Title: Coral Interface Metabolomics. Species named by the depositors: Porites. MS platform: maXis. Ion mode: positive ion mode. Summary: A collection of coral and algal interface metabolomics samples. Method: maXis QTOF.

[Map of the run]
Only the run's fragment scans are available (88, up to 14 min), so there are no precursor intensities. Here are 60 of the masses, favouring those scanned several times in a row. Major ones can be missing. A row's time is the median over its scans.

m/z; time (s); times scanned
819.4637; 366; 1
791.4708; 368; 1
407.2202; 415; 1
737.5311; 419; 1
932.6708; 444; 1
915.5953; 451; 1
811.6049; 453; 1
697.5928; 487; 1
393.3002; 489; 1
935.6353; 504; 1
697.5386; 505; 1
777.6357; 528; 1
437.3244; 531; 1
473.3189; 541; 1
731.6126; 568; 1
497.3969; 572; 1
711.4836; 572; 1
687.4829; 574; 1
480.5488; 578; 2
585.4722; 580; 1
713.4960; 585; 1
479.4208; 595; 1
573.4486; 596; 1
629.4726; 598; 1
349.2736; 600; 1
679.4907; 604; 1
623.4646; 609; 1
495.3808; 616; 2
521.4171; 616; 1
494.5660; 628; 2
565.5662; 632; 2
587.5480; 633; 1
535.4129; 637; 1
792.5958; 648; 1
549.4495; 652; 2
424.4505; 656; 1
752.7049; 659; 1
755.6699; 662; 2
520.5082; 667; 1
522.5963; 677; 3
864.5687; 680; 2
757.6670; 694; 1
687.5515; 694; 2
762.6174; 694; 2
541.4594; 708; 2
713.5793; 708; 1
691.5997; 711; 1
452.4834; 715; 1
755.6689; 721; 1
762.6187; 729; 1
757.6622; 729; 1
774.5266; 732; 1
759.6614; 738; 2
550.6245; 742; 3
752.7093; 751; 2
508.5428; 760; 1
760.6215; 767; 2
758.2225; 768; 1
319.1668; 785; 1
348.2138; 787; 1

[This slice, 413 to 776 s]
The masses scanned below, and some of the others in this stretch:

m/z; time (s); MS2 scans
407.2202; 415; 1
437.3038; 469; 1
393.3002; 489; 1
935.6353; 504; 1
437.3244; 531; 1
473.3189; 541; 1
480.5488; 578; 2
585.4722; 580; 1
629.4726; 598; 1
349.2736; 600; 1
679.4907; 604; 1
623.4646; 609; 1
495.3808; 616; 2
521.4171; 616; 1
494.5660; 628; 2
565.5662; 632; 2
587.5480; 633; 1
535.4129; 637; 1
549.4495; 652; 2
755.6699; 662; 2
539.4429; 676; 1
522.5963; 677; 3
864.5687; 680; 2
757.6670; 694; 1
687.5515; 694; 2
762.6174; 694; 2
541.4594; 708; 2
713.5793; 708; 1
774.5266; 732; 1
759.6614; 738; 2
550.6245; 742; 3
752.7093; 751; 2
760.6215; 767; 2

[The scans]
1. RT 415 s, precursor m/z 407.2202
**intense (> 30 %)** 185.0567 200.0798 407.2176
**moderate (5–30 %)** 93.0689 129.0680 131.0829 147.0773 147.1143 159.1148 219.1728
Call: No confident formula. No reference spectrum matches.

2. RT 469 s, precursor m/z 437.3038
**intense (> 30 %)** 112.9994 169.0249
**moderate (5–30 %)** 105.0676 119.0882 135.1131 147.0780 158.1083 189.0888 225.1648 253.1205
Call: Fragments with one fitting formula: 135.1131 C5H15N2O2+. No confident formula. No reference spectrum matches.

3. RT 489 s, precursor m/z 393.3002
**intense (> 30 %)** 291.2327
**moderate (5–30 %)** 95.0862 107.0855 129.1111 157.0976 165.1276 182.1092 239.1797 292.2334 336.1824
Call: Best ion formula, uncertain: C24H41O4+. (p = 0.86).
Annotated peaks:
  95.0862: C7H11+
  107.0855: C8H11+
  165.1276: C11H17O+
  291.2327: C19H31O2+

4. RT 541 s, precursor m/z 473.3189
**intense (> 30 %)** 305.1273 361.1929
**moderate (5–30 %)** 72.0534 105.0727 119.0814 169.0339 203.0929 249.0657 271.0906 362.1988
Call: Fragments with one fitting formula: 119.0814 C4H11N2O2+. No confident formula. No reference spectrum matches.

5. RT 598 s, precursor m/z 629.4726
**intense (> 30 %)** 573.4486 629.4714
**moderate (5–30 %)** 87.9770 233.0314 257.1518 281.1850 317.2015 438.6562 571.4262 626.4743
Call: No confident formula. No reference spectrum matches.

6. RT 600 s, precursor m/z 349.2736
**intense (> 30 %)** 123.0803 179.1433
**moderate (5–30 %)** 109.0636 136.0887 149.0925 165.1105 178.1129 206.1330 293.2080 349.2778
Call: The ion is C22H37O3+.

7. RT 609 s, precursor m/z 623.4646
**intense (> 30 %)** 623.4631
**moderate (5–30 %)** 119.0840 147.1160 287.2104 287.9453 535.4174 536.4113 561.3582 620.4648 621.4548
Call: Fragments with one fitting formula: 147.1160 C11H15+. No confident formula. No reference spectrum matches.

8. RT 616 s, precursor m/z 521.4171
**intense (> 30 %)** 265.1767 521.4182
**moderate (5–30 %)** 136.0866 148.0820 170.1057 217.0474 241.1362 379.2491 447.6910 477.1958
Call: Fragments with one fitting formula: 136.0866 C7H10N3+. No confident formula. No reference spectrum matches.

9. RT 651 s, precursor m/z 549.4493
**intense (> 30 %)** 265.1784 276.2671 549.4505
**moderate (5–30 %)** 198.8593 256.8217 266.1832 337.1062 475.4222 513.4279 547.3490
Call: Precursor loses 2 H2O to 513.4279. No confident formula. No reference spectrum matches.

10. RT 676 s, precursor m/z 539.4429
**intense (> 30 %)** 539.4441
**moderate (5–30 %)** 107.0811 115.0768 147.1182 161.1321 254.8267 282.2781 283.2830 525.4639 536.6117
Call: Fragments with one fitting formula: 161.1321 C12H17+, 107.0811 C3H11N2O2+. No confident formula. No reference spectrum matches.

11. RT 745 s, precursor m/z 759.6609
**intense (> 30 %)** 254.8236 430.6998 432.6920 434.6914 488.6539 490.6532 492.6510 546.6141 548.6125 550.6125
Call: No confident formula. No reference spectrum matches.

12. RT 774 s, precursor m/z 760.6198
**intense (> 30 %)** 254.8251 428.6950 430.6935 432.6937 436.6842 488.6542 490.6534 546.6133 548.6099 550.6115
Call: Best ion formula, uncertain: C43H87NO7P+. Some main peaks are unassigned, so the spectrum may be mixed.

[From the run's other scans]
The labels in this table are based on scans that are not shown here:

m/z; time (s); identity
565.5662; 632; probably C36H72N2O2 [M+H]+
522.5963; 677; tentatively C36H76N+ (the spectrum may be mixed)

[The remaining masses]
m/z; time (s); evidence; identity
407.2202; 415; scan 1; unassigned
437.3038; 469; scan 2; unassigned
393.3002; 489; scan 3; tentatively C24H41O4+
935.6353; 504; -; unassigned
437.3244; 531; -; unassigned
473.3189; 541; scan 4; unassigned
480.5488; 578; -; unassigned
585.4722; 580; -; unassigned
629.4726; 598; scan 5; unassigned
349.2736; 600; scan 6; probably C22H37O3+
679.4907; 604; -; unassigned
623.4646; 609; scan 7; unassigned
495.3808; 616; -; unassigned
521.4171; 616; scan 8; unassigned
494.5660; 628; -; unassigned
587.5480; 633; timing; probably [M+Na]+ of the molecule that gives 565.5662 (C36H72N2O2)
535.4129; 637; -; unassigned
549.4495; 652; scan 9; unassigned
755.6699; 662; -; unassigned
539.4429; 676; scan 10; unassigned
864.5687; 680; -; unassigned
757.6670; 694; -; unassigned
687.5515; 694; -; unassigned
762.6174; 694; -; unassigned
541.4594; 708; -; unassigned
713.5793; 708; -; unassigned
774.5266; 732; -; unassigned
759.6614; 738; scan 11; unassigned
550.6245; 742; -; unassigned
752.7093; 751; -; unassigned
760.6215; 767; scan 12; tentatively C43H87NO7P+ (the spectrum may be mixed)

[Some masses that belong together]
- At 632 s, 2 masses probably come from one molecule, C36H72N2O2: 565.5662 [M+H]+ and 587.5480 [M+Na]+.